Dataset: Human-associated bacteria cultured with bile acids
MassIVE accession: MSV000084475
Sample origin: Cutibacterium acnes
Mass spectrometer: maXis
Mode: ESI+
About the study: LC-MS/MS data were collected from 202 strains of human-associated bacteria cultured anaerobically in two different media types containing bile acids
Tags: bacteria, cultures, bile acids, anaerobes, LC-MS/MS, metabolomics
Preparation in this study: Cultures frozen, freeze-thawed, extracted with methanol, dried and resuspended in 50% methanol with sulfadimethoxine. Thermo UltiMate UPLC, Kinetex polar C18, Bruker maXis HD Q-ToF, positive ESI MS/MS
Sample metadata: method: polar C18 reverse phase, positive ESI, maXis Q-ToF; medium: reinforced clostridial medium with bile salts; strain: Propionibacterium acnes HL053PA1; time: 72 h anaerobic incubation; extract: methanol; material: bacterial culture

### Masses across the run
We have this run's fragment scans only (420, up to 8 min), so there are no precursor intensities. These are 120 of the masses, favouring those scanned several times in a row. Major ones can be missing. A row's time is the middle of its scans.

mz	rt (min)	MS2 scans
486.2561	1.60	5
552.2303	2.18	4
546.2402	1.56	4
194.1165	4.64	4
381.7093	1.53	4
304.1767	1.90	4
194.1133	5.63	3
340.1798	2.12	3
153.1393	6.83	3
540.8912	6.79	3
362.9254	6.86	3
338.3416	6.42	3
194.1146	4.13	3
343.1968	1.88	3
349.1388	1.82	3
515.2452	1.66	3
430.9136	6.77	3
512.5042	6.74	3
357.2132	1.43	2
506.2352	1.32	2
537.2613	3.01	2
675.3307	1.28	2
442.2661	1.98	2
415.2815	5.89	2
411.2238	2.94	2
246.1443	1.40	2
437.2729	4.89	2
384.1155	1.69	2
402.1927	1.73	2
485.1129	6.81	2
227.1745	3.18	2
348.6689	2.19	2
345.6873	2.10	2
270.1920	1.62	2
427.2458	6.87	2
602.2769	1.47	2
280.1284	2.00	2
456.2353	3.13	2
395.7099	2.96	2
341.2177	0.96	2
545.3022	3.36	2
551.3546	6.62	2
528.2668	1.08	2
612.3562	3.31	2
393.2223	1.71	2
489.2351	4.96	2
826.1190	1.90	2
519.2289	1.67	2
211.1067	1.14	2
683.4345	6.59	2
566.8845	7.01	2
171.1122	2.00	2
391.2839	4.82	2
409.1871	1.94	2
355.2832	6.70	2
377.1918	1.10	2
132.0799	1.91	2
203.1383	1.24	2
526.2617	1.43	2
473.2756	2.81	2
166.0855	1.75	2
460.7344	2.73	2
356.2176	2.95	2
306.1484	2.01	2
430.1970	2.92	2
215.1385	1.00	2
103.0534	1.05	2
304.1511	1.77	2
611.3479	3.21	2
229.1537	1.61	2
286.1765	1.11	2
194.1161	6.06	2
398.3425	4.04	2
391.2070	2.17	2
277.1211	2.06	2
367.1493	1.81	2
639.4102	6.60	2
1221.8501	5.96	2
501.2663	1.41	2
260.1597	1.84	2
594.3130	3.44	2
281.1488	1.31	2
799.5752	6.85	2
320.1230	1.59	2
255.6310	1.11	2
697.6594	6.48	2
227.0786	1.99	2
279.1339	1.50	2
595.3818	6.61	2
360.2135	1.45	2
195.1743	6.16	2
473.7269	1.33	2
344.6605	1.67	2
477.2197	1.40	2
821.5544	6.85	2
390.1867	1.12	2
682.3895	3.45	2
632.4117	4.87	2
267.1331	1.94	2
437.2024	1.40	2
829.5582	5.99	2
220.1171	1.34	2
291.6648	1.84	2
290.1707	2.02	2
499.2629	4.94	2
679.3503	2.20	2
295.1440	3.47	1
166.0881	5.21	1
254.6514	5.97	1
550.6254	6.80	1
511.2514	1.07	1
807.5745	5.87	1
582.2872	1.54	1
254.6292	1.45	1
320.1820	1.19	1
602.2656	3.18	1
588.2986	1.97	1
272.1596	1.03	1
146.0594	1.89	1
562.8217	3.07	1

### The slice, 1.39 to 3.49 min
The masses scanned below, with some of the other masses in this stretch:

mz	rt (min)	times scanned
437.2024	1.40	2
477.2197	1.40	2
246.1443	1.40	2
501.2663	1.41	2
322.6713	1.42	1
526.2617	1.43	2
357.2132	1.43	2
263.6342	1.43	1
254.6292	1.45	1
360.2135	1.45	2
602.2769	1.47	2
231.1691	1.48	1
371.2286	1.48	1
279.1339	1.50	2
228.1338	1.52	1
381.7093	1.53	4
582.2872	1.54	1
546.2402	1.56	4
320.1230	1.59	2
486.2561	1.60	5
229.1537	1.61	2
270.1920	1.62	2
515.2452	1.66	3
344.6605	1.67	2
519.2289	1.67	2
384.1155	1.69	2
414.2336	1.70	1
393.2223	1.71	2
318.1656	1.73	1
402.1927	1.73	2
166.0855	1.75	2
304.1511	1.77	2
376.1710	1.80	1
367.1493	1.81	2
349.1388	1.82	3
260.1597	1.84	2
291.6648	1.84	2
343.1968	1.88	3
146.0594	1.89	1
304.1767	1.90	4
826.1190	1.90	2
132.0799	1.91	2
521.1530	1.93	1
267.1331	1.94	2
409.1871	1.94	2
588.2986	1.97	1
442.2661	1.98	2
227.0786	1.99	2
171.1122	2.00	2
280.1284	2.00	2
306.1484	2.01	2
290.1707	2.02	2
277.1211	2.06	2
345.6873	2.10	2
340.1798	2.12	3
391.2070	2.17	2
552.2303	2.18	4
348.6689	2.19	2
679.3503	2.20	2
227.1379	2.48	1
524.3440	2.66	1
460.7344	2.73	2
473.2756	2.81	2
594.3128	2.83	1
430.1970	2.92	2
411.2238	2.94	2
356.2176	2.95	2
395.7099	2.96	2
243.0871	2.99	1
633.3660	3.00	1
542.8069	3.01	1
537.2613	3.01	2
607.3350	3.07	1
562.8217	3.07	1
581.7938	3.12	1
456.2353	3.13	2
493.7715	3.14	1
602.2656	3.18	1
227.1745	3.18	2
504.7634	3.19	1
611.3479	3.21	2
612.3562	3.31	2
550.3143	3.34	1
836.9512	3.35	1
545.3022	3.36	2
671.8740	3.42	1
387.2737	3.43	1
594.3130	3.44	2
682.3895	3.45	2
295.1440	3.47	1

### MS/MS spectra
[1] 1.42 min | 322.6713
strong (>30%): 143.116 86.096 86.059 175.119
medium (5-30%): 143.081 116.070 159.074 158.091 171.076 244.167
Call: Low-mass fragments fit 116.070 C5H10NO2+, 86.096 C5H12N+, 86.059 C4H8NO+. Often a marker: 86.096 (leucine or isoleucine immonium); isomers are possible.

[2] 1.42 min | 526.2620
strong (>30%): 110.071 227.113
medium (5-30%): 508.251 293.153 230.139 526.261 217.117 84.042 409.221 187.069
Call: Tentative composition C22H36N7O8+.
Structure candidates for C22H35N7O8 [M+H]+, most likely first: CC(C)CC(NC(=O)CNC(=O)C(N)CCC(=O)O)C(=O)NC(Cc1cnc[nH]1)C(=O)NC(C)C(=O)O, p=0.09 | CCC(C)C(NC(=O)C(C)NC(=O)C(Cc1cnc[nH]1)NC(=O)CN)C(=O)NC(CCC(=O)O)C(=O)O, p=0.03 | not listed, p=0.88
Fragment ions: 110.071: C5H8N3+ | 187.069: C5H9N5O3+• | 230.139: C11H20NO4+ | 508.251: C22H34N7O7+ loss of H2O | 526.261: C22H36N7O8+ (precursor)

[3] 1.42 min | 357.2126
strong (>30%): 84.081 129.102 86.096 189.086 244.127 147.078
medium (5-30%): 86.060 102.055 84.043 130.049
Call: [M+H]+ of C16H28N4O5; a weak lead is Ile-Pro-Gln, CCC(C)C(N)C(=O)N1CCCC1C(=O)NC(CCC(N)=O)C(=O)O or something close to it. This scan alone may not settle the call.
Structure candidates for C16H28N4O5 [M+H]+, most likely first: Ile-Pro-Gln, CCC(C)C(N)C(=O)N1CCCC1C(=O)NC(CCC(N)=O)C(=O)O, p=0.31 | Leu-Pro-Gln, CC(C)CC(N)C(=O)N1CCCC1C(=O)NC(CCC(N)=O)C(=O)O, p=0.16 | not listed, p=0.53
Fragment ions: 84.081: C5H10N+ | 86.060: C4H8NO+ | 86.096: C5H12N+ | 102.055: C4H8NO2+ | 130.049: C5H8NO3+ | 147.078: C8H9N3+•

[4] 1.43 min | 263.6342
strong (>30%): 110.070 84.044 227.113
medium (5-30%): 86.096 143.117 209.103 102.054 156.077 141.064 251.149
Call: Not annotated.

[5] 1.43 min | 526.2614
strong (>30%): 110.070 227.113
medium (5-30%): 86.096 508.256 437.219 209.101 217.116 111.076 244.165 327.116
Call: The ion is C22H36N7O8+. Likely class: Polypeptides.
Fragment ions: 86.096: C5H12N+ | 209.101: C8H17O6+ | 244.165: C11H22N3O3+ | 327.116: C12H17N5O6+• | 437.219: C22H27N7O3+•

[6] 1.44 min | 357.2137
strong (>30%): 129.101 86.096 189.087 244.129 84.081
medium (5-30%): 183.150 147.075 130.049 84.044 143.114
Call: Ion C16H29N4O5+, likely [M+H]+ of C16H28N4O5; structure open.
Structure candidates for C16H28N4O5 [M+H]+, most likely first: Leu-Pro-Gln, CC(C)CC(N)C(=O)N1CCCC1C(=O)NC(CCC(N)=O)C(=O)O, p=0.18 | Ile-Pro-Gln, CCC(C)C(N)C(=O)N1CCCC1C(=O)NC(CCC(N)=O)C(=O)O, p=0.15 | not listed, p=0.67
Fragment ions: 84.044: C4H6NO+ | 84.081: C5H10N+ | 86.096: C5H12N+ | 130.049: C5H8NO3+ | 183.150: C10H19N2O+ | 189.087: C7H13N2O4+ | 244.129: C10H18N3O4+

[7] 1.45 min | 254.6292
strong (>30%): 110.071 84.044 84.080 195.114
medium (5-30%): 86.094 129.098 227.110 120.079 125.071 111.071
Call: No confident match or formula.

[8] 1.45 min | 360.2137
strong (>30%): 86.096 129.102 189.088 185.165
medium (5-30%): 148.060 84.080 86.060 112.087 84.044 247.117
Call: Ion C16H30N3O6+, likely [M+H]+ of C16H29N3O6; structure open.
Structure candidates for C16H29N3O6 [M+H]+, most likely first: Leu-Asp-Leu, CC(C)CC(N)C(=O)NC(CC(=O)O)C(=O)NC(CC(C)C)C(=O)O, p=0.13 | Leu-Val-Glu, CC(C)CC(N)C(=O)NC(C(=O)NC(CCC(=O)O)C(=O)O)C(C)C, p=0.11 | Ile-Val-Glu, CCC(C)C(N)C(=O)NC(C(=O)NC(CCC(=O)O)C(=O)O)C(C)C, p=0.10 | Val-Ile-Glu, CCC(C)C(NC(=O)C(N)C(C)C)C(=O)NC(CCC(=O)O)C(=O)O, p=0.06 | CCCC(NC(=O)C(N)CC(C)C)C(=O)NC(CCC(=O)O)C(=O)O (in silico), p=0.04 | not listed, p=0.56
Fragment ions: 84.044: C4H6NO+ | 84.080: C5H10N+ | 86.060: C4H8NO+ | 86.096: C5H12N+ | 112.087: C5H10N3+ | 148.060: C5H10NO4+ | 185.165: C10H21N2O+ | 247.117: C11H19O6+

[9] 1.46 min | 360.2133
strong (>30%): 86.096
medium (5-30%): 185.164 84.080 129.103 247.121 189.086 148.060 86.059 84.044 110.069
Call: Ion C16H30N3O6+, likely [M+H]+ of C16H29N3O6; structure open.
Structure candidates for C16H29N3O6 [M+H]+, most likely first: Leu-Val-Glu, CC(C)CC(N)C(=O)NC(C(=O)NC(CCC(=O)O)C(=O)O)C(C)C, p=0.10 | Ile-Val-Glu, CCC(C)C(N)C(=O)NC(C(=O)NC(CCC(=O)O)C(=O)O)C(C)C, p=0.09 | Val-Ile-Glu, CCC(C)C(NC(=O)C(N)C(C)C)C(=O)NC(CCC(=O)O)C(=O)O, p=0.08 | not listed, p=0.73
Fragment ions: 84.044: C4H6NO+ | 84.080: C5H10N+ | 86.096: C5H12N+ | 148.060: C5H10NO4+ | 185.164: C10H21N2O+ | 189.086: C7H13N2O4+ | 247.121: C14H17NO3+•

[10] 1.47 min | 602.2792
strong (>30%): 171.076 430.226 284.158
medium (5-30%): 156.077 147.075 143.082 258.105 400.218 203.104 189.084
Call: Ion C24H40N7O11+, likely [M+H]+ of C24H39N7O11; structure open. Likely class: Carboxylic acids and derivatives. This scan alone may not settle the call.
Fragment ions: 143.082: C6H11N2O2+ | 156.077: C6H10N3O2+ | 171.076: C7H11N2O3+ | 203.104: C9H11N6+ | 258.105: C5H16N5O7+

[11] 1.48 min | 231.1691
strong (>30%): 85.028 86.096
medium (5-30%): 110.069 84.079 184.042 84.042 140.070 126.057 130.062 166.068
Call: Ion C11H23N2O3+, likely [M+H]+ of C11H22N2O3; structure open. This scan alone may not settle the call.
Fragment ions: 85.028: C4H5O2+ | 86.096: C5H12N+

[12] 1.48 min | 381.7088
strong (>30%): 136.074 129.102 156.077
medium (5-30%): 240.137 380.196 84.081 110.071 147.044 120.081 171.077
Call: Low-mass fragments fit 120.081 C8H10N+, 84.081 C5H10N+. Often a marker: 120.081 (phenylalanine immonium), 84.081 (lysine or pipecolate immonium); isomers are possible.

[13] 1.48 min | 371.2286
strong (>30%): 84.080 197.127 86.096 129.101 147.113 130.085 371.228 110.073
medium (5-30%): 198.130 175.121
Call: Tentative composition C17H31N4O5+. This scan alone may not settle the call.
Fragment ions: 86.096: C5H12N+ | 147.113: C6H15N2O2+ | 197.127: C10H17N2O2+ | 371.228: C17H31N4O5+ (precursor)

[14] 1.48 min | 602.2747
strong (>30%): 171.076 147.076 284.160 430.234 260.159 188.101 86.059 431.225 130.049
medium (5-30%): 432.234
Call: Low-mass fragments fit 171.076 C7H11N2O3+, 147.076 C5H11N2O3+, 130.049 C5H8NO3+.

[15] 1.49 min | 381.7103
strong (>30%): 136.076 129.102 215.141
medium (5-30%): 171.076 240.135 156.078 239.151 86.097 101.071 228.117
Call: Low-mass fragments fit 171.076 C7H11N2O3+, 136.076 C8H10NO+, 101.071 C4H9N2O+, 86.097 C5H12N+. Often a marker: 136.076 (tyrosine immonium); isomers are possible.

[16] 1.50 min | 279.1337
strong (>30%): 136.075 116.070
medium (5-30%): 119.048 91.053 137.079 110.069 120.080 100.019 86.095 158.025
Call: Ion C14H19N2O4+, likely [M+H]+ of C14H18N2O4; structure open. This scan alone may not settle the call.
Fragment ions: 91.053: C7H7+ | 116.070: C5H10NO2+ | 120.080: C8H10N+ | 136.075: C8H10NO+

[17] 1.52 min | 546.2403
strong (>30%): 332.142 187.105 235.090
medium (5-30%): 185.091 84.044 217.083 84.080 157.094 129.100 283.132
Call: Tentative composition C22H36N5O11+.
Fragment ions: 84.044: C4H6NO+ | 84.080: C5H10N+ | 185.091: C6H11N5O2+• | 217.083: C8H13N2O5+ | 283.132: C18H19O3+

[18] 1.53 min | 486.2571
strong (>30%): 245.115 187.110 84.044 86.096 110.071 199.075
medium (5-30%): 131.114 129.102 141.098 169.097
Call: Tentative composition C21H36N5O8+. This scan alone may not settle the call.
Fragment ions: 84.044: C4H6NO+ | 86.096: C5H12N+ | 110.071: C5H8N3+ | 169.097: C8H13N2O2+ | 187.110: C11H13N3+• | 199.075: C13H11O2+ | 245.115: C13H15N3O2+•

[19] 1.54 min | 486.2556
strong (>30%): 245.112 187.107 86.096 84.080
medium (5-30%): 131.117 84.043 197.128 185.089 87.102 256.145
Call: Tentative composition C21H36N5O8+. This scan alone may not settle the call.
Fragment ions: 84.080: C5H10N+ | 86.096: C5H12N+ | 187.107: C8H15N2O3+ | 197.128: C10H17N2O2+ | 245.112: C10H17N2O5+ | 256.145: C15H18N3O+

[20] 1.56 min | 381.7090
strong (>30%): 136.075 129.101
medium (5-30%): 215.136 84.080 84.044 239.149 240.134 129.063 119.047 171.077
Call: Low-mass fragments fit 84.080 C5H10N+, 84.044 C4H6NO+. Often a marker: 84.080 (lysine or pipecolate immonium); isomers are possible.

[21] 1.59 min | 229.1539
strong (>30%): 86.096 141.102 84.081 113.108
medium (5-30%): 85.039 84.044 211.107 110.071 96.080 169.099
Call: Ion C11H21N2O3+, likely [M+H]+ of C11H20N2O3; structure open.
Fragment ions: 84.044: C4H6NO+ | 84.081: C5H10N+ | 85.039: C3H5N2O+ | 86.096: C5H12N+ | 96.080: C6H10N+ | 113.108: C6H13N2+ | 141.102: C7H13N2O+ loss of C4H8O2

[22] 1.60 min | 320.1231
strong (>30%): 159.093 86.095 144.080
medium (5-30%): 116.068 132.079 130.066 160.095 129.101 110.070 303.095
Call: The ion is C15H18N3O5+. This scan alone may not settle the call.

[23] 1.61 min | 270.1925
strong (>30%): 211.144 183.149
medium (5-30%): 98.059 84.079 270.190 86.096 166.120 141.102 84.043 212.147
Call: [M+H]+ of C12H23N5O2; a weak lead is cyclo(L-Leu-Arg), CC(C)CC1NC(=O)C(CCCNC(=N)N)NC1=O or something close to it. Likely class: Carboxylic acids and derivatives.
Structure candidates for C12H23N5O2 [M+H]+, most likely first: cyclo(L-Leu-Arg), CC(C)CC1NC(=O)C(CCCNC(=N)N)NC1=O, p=0.44 | CCC(C)C1NC(=O)C(CCCNC(=N)N)NC1=O (in silico), p=0.07 | not listed, p=0.49
Fragment ions: 86.096: C5H12N+ | 141.102: C7H13N2O+ | 166.120: C8H14N4+• | 183.149: C10H19N2O+ loss of C2H5N3O | 211.144: C11H19N2O2+ loss of CH5N3 | 270.190: C12H24N5O2+ (precursor)

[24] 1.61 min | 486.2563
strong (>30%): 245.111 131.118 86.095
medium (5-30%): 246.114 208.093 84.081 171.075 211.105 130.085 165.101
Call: Tentative composition C21H36N5O8+. This scan alone may not settle the call.
Fragment ions: 84.081: C5H10N+ | 130.085: C6H12NO2+ | 131.118: C6H15N2O+ | 165.101: C7H11N5+• | 171.075: C5H9N5O2+• | 208.093: C6H14N3O5+ | 245.111: C8H15N5O4+•

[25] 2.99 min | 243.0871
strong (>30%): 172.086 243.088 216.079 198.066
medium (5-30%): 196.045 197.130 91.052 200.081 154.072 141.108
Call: The ion is C12H11N4O2+.

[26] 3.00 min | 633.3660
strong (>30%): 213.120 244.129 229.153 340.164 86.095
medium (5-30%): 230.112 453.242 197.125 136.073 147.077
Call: Unassigned.

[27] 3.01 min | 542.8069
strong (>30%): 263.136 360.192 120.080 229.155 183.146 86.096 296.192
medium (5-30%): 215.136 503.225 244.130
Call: Low-mass fragments fit 86.096 C5H12N+. Often a marker: 86.096 (leucine or isoleucine immonium); isomers are possible.

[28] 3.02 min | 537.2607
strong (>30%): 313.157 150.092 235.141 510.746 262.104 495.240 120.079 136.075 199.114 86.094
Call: Low-mass fragments fit 150.092 C9H12NO+.

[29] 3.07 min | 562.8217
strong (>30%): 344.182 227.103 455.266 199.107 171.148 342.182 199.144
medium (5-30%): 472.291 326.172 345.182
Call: Not annotated.

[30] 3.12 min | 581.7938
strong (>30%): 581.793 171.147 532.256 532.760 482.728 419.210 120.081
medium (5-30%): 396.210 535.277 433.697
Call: Low-mass fragments fit 120.081 C8H10N+. Often a marker: 120.081 (phenylalanine immonium); isomers are possible.

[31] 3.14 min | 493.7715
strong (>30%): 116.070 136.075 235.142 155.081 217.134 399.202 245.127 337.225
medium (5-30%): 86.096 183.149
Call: Low-mass fragments fit 116.070 C5H10NO2+, 86.096 C5H12N+. Often a marker: 86.096 (leucine or isoleucine immonium); isomers are possible.

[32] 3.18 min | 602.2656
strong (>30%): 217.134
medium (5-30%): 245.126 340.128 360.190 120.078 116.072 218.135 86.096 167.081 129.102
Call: Ion C29H40N5O7S+, likely [M+H]+ of C29H39N5O7S; structure open. This scan alone may not settle the call.
Structure candidates for C29H39N5O7S [M+H]+, most likely first: CSCCC(NC(=O)C1CCC(=O)N1)C(=O)N1CCCC1C(=O)NC(Cc1ccccc1)C(=O)N1CCCC1C(=O)O (in silico), p=0.18 | not listed, p=0.82
Fragment ions: 86.096: C5H12N+ | 167.081: C8H11N2O2+ | 217.134: C13H17N2O+

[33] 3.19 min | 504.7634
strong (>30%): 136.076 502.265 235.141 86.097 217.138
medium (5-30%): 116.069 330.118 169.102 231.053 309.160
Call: Low-mass fragments fit 136.076 C8H10NO+, 86.097 C5H12N+. Often a marker: 136.076 (tyrosine immonium), 86.097 (leucine or isoleucine immonium); isomers are possible.

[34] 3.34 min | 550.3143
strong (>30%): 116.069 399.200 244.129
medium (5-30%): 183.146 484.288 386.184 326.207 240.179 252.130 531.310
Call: Unassigned.

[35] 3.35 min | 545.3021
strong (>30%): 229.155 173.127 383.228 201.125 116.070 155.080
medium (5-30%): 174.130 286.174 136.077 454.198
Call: Low-mass fragments fit 116.070 C5H10NO2+.

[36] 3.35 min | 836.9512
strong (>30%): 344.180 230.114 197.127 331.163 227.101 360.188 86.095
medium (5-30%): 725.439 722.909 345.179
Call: Unknown.

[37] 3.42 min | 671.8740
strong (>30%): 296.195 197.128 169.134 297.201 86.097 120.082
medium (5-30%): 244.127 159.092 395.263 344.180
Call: Low-mass fragments fit 169.134 C9H17N2O+, 120.082 C8H10N+, 86.097 C5H12N+. Often a marker: 120.082 (phenylalanine immonium), 86.097 (leucine or isoleucine immonium); isomers are possible.

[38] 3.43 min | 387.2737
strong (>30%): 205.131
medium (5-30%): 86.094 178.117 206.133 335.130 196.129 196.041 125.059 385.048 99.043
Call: Tentative composition C20H36N4NaO2+. This scan alone may not settle the call.
Fragment ions: 99.043: C5H7O2+ | 125.059: C7H9O2+ | 205.131: C10H18N2NaO+

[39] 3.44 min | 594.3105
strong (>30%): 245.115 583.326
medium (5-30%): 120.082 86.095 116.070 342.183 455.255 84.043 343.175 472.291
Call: Low-mass fragments fit 120.082 C8H10N+, 116.070 C5H10NO2+. Often a marker: 120.082 (phenylalanine immonium); isomers are possible.

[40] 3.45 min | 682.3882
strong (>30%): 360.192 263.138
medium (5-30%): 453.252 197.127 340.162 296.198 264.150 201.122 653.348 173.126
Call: No confident match or formula.

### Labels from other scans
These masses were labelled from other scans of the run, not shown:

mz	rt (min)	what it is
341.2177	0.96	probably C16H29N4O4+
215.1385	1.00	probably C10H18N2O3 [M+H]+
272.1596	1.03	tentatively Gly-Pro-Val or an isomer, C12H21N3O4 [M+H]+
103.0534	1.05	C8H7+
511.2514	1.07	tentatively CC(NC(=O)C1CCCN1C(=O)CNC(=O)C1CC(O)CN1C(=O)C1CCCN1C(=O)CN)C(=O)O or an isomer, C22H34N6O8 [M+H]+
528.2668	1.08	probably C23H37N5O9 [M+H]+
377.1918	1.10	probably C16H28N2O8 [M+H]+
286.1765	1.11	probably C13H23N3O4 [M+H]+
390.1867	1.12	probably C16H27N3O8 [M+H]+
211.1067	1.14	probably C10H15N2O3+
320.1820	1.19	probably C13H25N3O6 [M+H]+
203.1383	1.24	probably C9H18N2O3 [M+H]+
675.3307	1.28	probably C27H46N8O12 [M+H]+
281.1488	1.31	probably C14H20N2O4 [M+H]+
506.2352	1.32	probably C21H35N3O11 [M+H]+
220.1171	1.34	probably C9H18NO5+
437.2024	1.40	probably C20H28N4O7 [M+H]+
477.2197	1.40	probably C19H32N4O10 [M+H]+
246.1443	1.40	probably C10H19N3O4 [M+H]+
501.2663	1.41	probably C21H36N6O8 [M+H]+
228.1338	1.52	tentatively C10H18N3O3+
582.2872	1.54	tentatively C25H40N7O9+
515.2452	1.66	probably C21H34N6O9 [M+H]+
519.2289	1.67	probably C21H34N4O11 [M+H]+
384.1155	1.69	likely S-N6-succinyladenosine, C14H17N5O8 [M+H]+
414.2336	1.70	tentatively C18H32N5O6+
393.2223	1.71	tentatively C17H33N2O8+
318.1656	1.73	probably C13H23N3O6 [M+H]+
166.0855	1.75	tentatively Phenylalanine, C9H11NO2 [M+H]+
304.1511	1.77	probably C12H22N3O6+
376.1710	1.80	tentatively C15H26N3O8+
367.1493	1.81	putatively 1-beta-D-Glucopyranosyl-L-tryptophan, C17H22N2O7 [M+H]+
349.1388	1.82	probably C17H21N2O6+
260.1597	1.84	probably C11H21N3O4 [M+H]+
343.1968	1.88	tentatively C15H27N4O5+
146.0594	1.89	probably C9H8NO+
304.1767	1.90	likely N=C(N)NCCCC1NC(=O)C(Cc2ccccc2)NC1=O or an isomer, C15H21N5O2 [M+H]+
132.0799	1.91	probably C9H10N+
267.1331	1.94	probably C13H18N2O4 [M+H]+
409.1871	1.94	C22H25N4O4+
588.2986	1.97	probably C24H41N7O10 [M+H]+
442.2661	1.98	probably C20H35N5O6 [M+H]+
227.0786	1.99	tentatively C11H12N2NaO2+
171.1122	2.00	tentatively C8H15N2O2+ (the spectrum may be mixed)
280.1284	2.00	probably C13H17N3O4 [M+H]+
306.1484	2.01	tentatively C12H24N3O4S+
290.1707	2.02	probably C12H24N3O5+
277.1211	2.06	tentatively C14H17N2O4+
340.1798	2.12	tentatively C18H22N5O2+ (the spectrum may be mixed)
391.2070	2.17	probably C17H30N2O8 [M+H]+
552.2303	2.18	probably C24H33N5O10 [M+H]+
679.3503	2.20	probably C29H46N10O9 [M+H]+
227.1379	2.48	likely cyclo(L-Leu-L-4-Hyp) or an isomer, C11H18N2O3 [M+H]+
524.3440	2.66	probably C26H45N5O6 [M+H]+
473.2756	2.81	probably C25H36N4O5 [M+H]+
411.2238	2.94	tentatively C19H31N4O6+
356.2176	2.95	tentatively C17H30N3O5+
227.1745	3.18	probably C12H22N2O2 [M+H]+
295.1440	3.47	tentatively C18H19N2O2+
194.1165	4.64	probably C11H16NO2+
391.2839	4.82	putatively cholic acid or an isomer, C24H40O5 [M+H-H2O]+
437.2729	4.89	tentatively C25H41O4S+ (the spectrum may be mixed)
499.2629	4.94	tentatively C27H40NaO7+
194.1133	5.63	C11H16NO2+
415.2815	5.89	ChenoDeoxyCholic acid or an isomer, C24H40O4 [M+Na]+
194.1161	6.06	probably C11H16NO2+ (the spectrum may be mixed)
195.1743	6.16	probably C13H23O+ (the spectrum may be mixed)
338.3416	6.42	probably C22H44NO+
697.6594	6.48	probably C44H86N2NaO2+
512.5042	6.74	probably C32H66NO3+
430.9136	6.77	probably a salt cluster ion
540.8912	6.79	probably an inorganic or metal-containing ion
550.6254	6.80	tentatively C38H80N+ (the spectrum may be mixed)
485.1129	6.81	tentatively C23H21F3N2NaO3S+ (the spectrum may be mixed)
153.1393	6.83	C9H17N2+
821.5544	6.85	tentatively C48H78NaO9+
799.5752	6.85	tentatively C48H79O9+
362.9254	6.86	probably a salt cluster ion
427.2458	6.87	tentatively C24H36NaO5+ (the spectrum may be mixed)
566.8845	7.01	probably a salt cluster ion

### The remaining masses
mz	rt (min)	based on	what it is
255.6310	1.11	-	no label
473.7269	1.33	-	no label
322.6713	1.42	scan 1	no label
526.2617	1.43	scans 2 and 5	tentatively C22H36N7O8+
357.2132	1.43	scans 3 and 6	tentatively Ile-Pro-Gln or an isomer, C16H28N4O5 [M+H]+
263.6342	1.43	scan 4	no label
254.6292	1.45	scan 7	no label
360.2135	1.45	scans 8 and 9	probably C16H29N3O6 [M+H]+
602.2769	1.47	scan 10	probably C24H39N7O11 [M+H]+
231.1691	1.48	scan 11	probably C11H22N2O3 [M+H]+
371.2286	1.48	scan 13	tentatively C17H31N4O5+
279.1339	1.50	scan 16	probably C14H18N2O4 [M+H]+
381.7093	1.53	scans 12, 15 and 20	no label
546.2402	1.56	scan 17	tentatively C22H36N5O11+
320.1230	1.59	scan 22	probably C15H18N3O5+
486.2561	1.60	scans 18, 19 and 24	tentatively C21H36N5O8+
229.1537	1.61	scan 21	probably C11H20N2O3 [M+H]+
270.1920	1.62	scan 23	tentatively cyclo(L-Leu-Arg) or an isomer, C12H23N5O2 [M+H]+
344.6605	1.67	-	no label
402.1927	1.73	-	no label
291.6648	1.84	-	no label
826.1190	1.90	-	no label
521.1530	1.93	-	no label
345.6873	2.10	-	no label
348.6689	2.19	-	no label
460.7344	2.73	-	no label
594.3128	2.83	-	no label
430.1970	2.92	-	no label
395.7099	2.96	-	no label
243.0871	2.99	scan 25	probably C12H11N4O2+
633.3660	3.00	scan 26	no label
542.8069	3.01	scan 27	no label
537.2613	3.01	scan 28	no label
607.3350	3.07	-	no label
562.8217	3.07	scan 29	no label
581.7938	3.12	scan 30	no label
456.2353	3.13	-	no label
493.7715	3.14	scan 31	no label
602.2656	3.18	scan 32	probably C29H39N5O7S [M+H]+
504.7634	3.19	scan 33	no label
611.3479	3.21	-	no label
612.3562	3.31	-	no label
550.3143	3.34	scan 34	no label
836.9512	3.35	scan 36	no label
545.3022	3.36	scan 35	no label
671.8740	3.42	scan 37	no label
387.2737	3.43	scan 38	tentatively C20H36N4NaO2+
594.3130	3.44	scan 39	no label
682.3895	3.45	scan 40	no label
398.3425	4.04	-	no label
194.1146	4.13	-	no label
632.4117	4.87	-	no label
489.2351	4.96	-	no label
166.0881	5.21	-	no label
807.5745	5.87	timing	probably [2M+Na]+ of the molecule that gives 415.2815 (ChenoDeoxyCholic acid or an isomer)
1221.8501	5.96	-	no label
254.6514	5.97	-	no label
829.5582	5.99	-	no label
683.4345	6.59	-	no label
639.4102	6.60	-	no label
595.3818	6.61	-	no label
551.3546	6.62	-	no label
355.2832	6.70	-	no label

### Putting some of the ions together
- At 5.89 min, 2 masses probably come from one molecule, ChenoDeoxyCholic acid or an isomer (C24H40O4): 415.2815 [M+Na]+ and 807.5745 [2M+Na]+.